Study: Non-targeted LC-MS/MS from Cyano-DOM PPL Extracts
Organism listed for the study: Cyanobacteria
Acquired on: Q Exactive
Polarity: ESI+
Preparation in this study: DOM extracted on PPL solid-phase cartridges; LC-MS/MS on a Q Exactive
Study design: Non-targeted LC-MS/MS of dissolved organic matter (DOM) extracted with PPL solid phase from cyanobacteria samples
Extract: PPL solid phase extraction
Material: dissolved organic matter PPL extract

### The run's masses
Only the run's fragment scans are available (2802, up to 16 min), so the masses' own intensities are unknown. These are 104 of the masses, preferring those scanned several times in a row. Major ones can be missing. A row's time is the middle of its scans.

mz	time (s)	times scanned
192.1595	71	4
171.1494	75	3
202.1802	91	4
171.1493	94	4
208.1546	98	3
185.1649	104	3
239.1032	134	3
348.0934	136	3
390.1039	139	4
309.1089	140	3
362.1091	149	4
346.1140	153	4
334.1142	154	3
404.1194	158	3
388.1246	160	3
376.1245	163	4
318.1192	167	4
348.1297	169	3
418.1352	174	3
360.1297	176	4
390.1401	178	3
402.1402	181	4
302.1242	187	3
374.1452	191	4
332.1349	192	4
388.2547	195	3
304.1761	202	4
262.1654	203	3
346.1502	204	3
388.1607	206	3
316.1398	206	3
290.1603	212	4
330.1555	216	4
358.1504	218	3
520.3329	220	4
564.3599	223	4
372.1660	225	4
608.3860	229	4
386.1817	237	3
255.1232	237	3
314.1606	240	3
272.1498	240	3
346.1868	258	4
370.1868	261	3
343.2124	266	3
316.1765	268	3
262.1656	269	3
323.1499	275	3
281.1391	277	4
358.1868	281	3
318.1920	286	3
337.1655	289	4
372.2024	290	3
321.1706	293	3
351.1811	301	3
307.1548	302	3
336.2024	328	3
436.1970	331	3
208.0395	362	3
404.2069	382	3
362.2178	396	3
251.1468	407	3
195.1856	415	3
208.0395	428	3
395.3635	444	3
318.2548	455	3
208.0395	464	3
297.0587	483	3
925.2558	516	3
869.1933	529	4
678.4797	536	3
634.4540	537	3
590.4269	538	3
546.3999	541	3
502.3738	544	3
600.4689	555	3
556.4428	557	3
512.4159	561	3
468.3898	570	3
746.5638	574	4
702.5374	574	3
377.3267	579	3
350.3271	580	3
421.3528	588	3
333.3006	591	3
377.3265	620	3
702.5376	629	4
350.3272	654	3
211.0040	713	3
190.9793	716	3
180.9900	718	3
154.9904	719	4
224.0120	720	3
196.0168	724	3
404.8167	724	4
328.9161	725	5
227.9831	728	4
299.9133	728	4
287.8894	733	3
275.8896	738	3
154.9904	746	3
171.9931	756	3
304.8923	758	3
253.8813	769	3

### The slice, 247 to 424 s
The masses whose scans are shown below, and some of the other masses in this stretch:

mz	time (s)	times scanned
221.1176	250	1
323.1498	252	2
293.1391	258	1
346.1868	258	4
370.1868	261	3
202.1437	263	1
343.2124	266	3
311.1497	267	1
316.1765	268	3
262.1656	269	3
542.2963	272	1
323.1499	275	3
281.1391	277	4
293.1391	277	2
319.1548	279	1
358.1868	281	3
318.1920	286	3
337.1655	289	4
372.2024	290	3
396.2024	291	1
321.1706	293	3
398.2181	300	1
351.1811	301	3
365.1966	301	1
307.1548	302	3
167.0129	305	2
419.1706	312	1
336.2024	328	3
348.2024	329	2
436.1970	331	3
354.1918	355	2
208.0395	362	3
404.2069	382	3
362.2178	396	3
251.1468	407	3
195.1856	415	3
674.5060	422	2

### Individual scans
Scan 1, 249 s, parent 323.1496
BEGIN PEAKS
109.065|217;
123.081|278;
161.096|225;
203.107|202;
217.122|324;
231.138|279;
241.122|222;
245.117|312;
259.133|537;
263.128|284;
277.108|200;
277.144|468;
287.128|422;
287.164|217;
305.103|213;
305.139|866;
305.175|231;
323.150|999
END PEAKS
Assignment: Likely formula C17H22O6 ([M+H]+, ion C17H23O6+).
Possible structures for C17H22O6 [M+H]+ (probability): CC(C=CC1(O)C(C)=C(CC(=O)O)C(=O)CC1(C)C)=CC(=O)O, p=0.06; CC1CC2OC(=O)C3(C)C2C(OC3(C)O)C2(C)C(=O)C3OC3C12, p=0.06; Cochliospicin A, CCC1(C)C(=O)C2=C(C(=O)C13CC(O)C(=O)O3)C(C)C(C)OC2, p=0.05; other, p=0.83
Peaks: 109.065 C7H9O+; 123.081 C8H11O+; 161.096 C11H13O+ (loss of C6H10O5); 203.107 C13H15O2+ (loss of C4H8O4); 217.122 C14H17O2+ (loss of C3H6O4); 231.138 C15H19O2+ (loss of C2H4O4); 241.122 C16H17O2+; 245.117 C15H17O3+ (loss of C2H6O3); 259.133 C16H19O3+ (loss of CH2O2 + H2O); 263.128 C15H19O4+ (loss of C2H4O2); 277.108 C15H17O5+ (loss of C2H6O); 277.144 C16H21O4+ (loss of CH2O2); 287.128 C17H19O4+ (loss of 2 H2O); 305.139 C17H21O5+ (loss of H2O); 323.150 C17H23O6+ precursor

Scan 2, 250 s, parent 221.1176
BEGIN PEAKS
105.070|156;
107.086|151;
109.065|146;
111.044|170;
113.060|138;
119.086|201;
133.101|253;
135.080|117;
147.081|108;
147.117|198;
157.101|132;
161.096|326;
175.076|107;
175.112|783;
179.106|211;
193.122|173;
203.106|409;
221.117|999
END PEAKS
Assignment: Level 3: related to the [M+H]+ ion of Terrecyclic Acid, C=C1C(=O)CC2C3CCC(C(=O)O)C12CC3(C)C, with -C2H4 (-28.0313 Da). Ion C13H17O3+, neutral C13H16O3. The link is tentative.
Peaks: 105.070 C8H9+ (loss of C5H8O3); 107.086 C8H11+ (loss of C5H6O3); 109.065 C7H9O+ (loss of C6H8O2); 119.086 C9H11+ (loss of C4H6O3); 133.101 C10H13+ (loss of C3H4O3); 147.081 C10H11O+ (loss of C3H6O2); 147.117 C11H15+ (loss of C2H2O3); 157.101 C12H13+ (loss of CH2O2 + H2O); 161.096 C11H13O+ (loss of C2H4O2); 175.076 C11H11O2+ (loss of C2H6O); 175.112 C12H15O+ (loss of CH2O2); 179.106 C11H15O2+ (loss of C2H2O); 193.122 C12H17O2+ (loss of CO); 203.106 C13H15O2+ (loss of H2O); 221.117 C13H17O3+ precursor

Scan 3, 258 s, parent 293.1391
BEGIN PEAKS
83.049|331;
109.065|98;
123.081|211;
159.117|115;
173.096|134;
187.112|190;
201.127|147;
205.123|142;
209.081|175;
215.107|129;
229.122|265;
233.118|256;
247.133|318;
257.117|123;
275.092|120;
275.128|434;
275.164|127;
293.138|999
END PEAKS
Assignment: Composition C16H21O5+; not identified further.
Peaks: 83.049 C5H7O+; 109.065 C7H9O+ (loss of C9H12O4); 123.081 C8H11O+ (loss of C8H10O4); 159.117 C12H15+ (loss of C4H6O5); 173.096 C12H13O+ (loss of C4H8O4); 187.112 C13H15O+ (loss of C3H6O4); 201.127 C14H17O+ (loss of C2H4O4); 205.123 C13H17O2+ (loss of C3H4O3); 209.081 C11H13O4+ (loss of C5H8O); 215.107 C14H15O2+ (loss of C2H6O3); 229.122 C15H17O2+ (loss of CH2O2 + H2O); 233.118 C14H17O3+ (loss of C2H4O2); 247.133 C15H19O3+ (loss of CH2O2); 257.117 C16H17O3+ (loss of 2 H2O); 275.128 C16H19O4+ (loss of H2O); 293.138 C16H21O5+ precursor

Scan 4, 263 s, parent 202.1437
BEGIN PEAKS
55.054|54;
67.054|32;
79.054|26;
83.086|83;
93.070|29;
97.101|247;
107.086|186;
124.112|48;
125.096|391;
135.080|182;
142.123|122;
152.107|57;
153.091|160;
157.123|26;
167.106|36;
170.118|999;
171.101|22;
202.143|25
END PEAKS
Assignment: Composition C10H20NO3+; not identified further. Class: Fatty Acyls.
Peaks: 55.054 C4H7+ (loss of C6H13NO3); 83.086 C6H11+ (loss of C4H9NO3); 97.101 C7H13+ (loss of C3H7NO3); 107.086 C8H11+; 124.112 C8H14N+ (loss of C2H6O3); 125.096 C8H13O+ (loss of C2H7NO2); 135.080 C9H11O+; 142.123 C8H16NO+ (loss of C2H4O2); 152.107 C9H14NO+; 153.091 C9H13O2+; 170.118 C9H16NO2+ (loss of CH4O); 202.143 C10H20NO3+ precursor

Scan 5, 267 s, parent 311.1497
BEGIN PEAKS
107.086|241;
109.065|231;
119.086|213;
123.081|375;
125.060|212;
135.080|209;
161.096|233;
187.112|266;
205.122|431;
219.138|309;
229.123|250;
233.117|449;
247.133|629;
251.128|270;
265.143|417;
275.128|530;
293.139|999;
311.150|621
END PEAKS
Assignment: Composition C16H23O6+; not identified further.
Peaks: 107.086 C8H11+; 109.065 C7H9O+; 119.086 C9H11+ (loss of C7H12O6); 123.081 C8H11O+ (loss of C8H12O5); 125.060 C7H9O2+ (loss of C9H14O4); 135.080 C9H11O+ (loss of C7H12O5); 161.096 C11H13O+ (loss of C5H10O5); 187.112 C13H15O+ (loss of C3H8O5); 205.122 C13H17O2+ (loss of C3H6O4); 219.138 C14H19O2+ (loss of C2H4O4); 229.123 C15H17O2+; 233.117 C14H17O3+ (loss of C2H6O3); 247.133 C15H19O3+ (loss of CH2O2 + H2O); 251.128 C14H19O4+ (loss of C2H4O2); 265.143 C15H21O4+ (loss of CH2O2); 275.128 C16H19O4+ (loss of 2 H2O); 293.139 C16H21O5+ (loss of H2O); 311.150 C16H23O6+ precursor

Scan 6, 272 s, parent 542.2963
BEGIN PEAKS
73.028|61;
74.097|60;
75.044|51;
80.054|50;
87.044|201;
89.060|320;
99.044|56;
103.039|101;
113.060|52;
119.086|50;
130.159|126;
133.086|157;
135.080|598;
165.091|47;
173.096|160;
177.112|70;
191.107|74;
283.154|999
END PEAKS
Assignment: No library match. Formula candidates: C27H44NO10+ 0.21. Fragments with one fitting formula: 130.159 C8H20N+, 119.086 C9H11+, 103.039 C4H7O3+, 89.060 C4H9O2+, 87.044 C4H7O2+, 75.044 C3H7O2+, 74.097 C4H12N+, 73.028 C3H5O2+. Often a marker: 89.060 (polyethylene glycol unit); isomers are possible.

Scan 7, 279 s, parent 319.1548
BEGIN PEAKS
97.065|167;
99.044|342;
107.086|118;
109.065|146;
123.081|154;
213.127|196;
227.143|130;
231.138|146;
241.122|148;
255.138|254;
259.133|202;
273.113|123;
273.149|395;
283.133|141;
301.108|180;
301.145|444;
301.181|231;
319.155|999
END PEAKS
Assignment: Composition C18H23O5+; not identified further.
Peaks: 97.065 C6H9O+; 99.044 C5H7O2+; 107.086 C8H11+; 109.065 C7H9O+; 123.081 C8H11O+ (loss of C10H12O4); 213.127 C15H17O+ (loss of C3H6O4); 227.143 C16H19O+ (loss of C2H4O4); 231.138 C15H19O2+ (loss of C3H4O3); 241.122 C16H17O2+ (loss of C2H6O3); 255.138 C17H19O2+ (loss of CH2O2 + H2O); 259.133 C16H19O3+ (loss of C2H4O2); 273.113 C16H17O4+ (loss of C2H6O); 273.149 C17H21O3+ (loss of CH2O2); 283.133 C18H19O3+ (loss of 2 H2O); 301.145 C18H21O4+ (loss of H2O); 319.155 C18H23O5+ precursor

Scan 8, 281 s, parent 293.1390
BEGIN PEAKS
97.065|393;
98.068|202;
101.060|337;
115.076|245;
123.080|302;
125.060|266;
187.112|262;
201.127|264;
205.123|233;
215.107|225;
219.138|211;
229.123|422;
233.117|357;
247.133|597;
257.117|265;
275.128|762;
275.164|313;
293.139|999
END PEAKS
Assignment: Composition C16H21O5+; not identified further.
Peaks: 97.065 C6H9O+ (loss of C10H12O4); 101.060 C5H9O2+ (loss of C11H12O3); 115.076 C6H11O2+ (loss of C10H10O3); 123.080 C8H11O+ (loss of C8H10O4); 125.060 C7H9O2+ (loss of C9H12O3); 187.112 C13H15O+ (loss of C3H6O4); 201.127 C14H17O+ (loss of C2H4O4); 205.123 C13H17O2+ (loss of C3H4O3); 215.107 C14H15O2+ (loss of C2H6O3); 219.138 C14H19O2+ (loss of C2H2O3); 229.123 C15H17O2+ (loss of CH2O2 + H2O); 233.117 C14H17O3+ (loss of C2H4O2); 247.133 C15H19O3+ (loss of CH2O2); 257.117 C16H17O3+ (loss of 2 H2O); 275.128 C16H19O4+ (loss of H2O); 293.139 C16H21O5+ precursor

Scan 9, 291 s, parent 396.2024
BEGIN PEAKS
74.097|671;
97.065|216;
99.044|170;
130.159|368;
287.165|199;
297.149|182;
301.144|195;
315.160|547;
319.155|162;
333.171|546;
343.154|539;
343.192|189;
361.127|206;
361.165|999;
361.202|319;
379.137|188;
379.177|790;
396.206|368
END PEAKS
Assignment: Composition C20H30NO7+; not identified further.
Peaks: 97.065 C6H9O+; 99.044 C5H7O2+; 287.165 C18H23O3+ (loss of C2H7NO4); 297.149 C19H21O3+; 301.144 C18H21O4+; 315.160 C19H23O4+; 319.155 C18H23O5+ (loss of C2H7NO2); 333.171 C19H25O5+ (loss of CH5NO2); 343.154 C20H23O5+ (loss of 2 H2O + NH3); 361.165 C20H25O6+ (loss of H2O + NH3); 379.177 C20H27O7+ (loss of NH3); 396.206 C20H30NO7+ precursor

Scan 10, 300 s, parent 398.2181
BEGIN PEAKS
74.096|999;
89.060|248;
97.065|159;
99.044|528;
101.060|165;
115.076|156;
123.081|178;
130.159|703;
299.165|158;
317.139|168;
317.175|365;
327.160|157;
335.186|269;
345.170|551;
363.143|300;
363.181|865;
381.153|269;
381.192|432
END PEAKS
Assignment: Best ion formula, uncertain: C20H32NO7+.
Peaks: 89.060 C4H9O2+; 97.065 C6H9O+; 99.044 C5H7O2+; 101.060 C5H9O2+; 115.076 C6H11O2+; 123.081 C8H11O+; 299.165 C19H23O3+; 317.139 C18H21O5+; 317.175 C19H25O4+; 327.160 C20H23O4+; 335.186 C19H27O5+ (loss of CH5NO2); 345.170 C20H25O5+ (loss of 2 H2O + NH3); 363.181 C20H27O6+ (loss of H2O + NH3); 381.192 C20H29O7+ (loss of NH3)

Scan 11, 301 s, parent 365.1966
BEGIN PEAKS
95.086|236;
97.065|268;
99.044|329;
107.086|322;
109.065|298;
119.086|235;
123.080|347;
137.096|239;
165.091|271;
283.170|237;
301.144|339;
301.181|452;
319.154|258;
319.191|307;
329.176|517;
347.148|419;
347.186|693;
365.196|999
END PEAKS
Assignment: Composition C20H29O6+; not identified further.
Peaks: 95.086 C7H11+; 97.065 C6H9O+; 99.044 C5H7O2+; 107.086 C8H11+; 109.065 C7H9O+; 119.086 C9H11+; 123.080 C8H11O+; 137.096 C9H13O+; 165.091 C10H13O2+; 283.170 C19H23O2+; 301.144 C18H21O4+; 301.181 C19H25O3+ (loss of CH2O2 + H2O); 319.154 C18H23O5+ (loss of C2H6O); 319.191 C19H27O4+ (loss of CH2O2); 329.176 C20H25O4+ (loss of 2 H2O); 347.186 C20H27O5+ (loss of H2O); 365.196 C20H29O6+ precursor

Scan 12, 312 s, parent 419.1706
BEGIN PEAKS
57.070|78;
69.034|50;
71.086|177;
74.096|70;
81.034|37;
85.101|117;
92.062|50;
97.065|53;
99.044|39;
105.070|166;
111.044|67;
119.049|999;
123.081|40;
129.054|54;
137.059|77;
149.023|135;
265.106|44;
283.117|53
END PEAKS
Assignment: Likely formula C22H26O8 ([M+H]+, ion C22H27O8+). Class: Benzene and substituted derivatives.
Peaks: 57.070 C4H9+; 69.034 C4H5O+; 71.086 C5H11+; 85.101 C6H13+; 97.065 C6H9O+; 105.070 C8H9+; 111.044 C6H7O2+; 119.049 C8H7O+; 123.081 C8H11O+; 129.054 C6H9O3+; 137.059 C8H9O2+; 149.023 C8H5O3+; 265.106 C14H17O5+ (loss of C8H10O3); 283.117 C14H19O6+ (loss of C8H8O2)

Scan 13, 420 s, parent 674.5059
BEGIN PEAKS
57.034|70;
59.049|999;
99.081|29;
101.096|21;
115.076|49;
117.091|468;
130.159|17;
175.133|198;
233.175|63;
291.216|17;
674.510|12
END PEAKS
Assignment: PPG (11), CC(O)COC(C)COC(C)COC(C)COC(C)COC(C)COC(C)COC(C)COC(C)COC(C)COC(C)CO; C33H68O12, [M+NH4]+. No standard was run.
Possible structures for C33H68O12 [M+NH4]+ (probability): PPG (11), CC(O)COC(C)COC(C)COC(C)COC(C)COC(C)COC(C)COC(C)COC(C)COC(C)COC(C)CO, p=0.94; other, p=0.06
Peaks: 57.034 C3H5O+; 59.049 C3H7O+; 115.076 C6H11O2+; 117.091 C6H13O2+; 175.133 C9H19O3+; 233.175 C12H25O4+; 674.510 C33H72NO12+ precursor

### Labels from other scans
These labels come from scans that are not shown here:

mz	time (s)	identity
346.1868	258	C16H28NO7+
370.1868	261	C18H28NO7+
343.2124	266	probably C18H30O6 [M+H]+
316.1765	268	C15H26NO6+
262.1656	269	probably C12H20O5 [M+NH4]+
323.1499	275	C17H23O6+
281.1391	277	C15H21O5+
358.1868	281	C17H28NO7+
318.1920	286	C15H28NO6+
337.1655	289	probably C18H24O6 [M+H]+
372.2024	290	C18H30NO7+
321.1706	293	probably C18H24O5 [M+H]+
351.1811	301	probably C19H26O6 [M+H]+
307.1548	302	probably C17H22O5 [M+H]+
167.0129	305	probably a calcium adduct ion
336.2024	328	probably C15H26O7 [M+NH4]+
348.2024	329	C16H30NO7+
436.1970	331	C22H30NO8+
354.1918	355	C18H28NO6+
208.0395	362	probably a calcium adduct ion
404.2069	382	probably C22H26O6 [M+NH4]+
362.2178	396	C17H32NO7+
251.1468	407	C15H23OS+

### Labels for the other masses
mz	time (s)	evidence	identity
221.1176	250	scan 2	probably C13H16O3 [M+H]+
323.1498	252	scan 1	probably C17H22O6 [M+H]+
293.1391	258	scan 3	C16H21O5+
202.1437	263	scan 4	C10H20NO3+
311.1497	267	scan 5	C16H23O6+
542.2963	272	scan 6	unassigned
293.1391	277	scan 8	C16H21O5+
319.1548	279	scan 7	C18H23O5+
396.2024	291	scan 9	C20H30NO7+
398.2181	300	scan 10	tentatively C20H32NO7+
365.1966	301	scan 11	C20H29O6+
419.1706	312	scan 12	probably C22H26O8 [M+H]+
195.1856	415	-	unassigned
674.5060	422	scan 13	PPG (11), C33H68O12 [M+NH4]+, usually a lab contaminant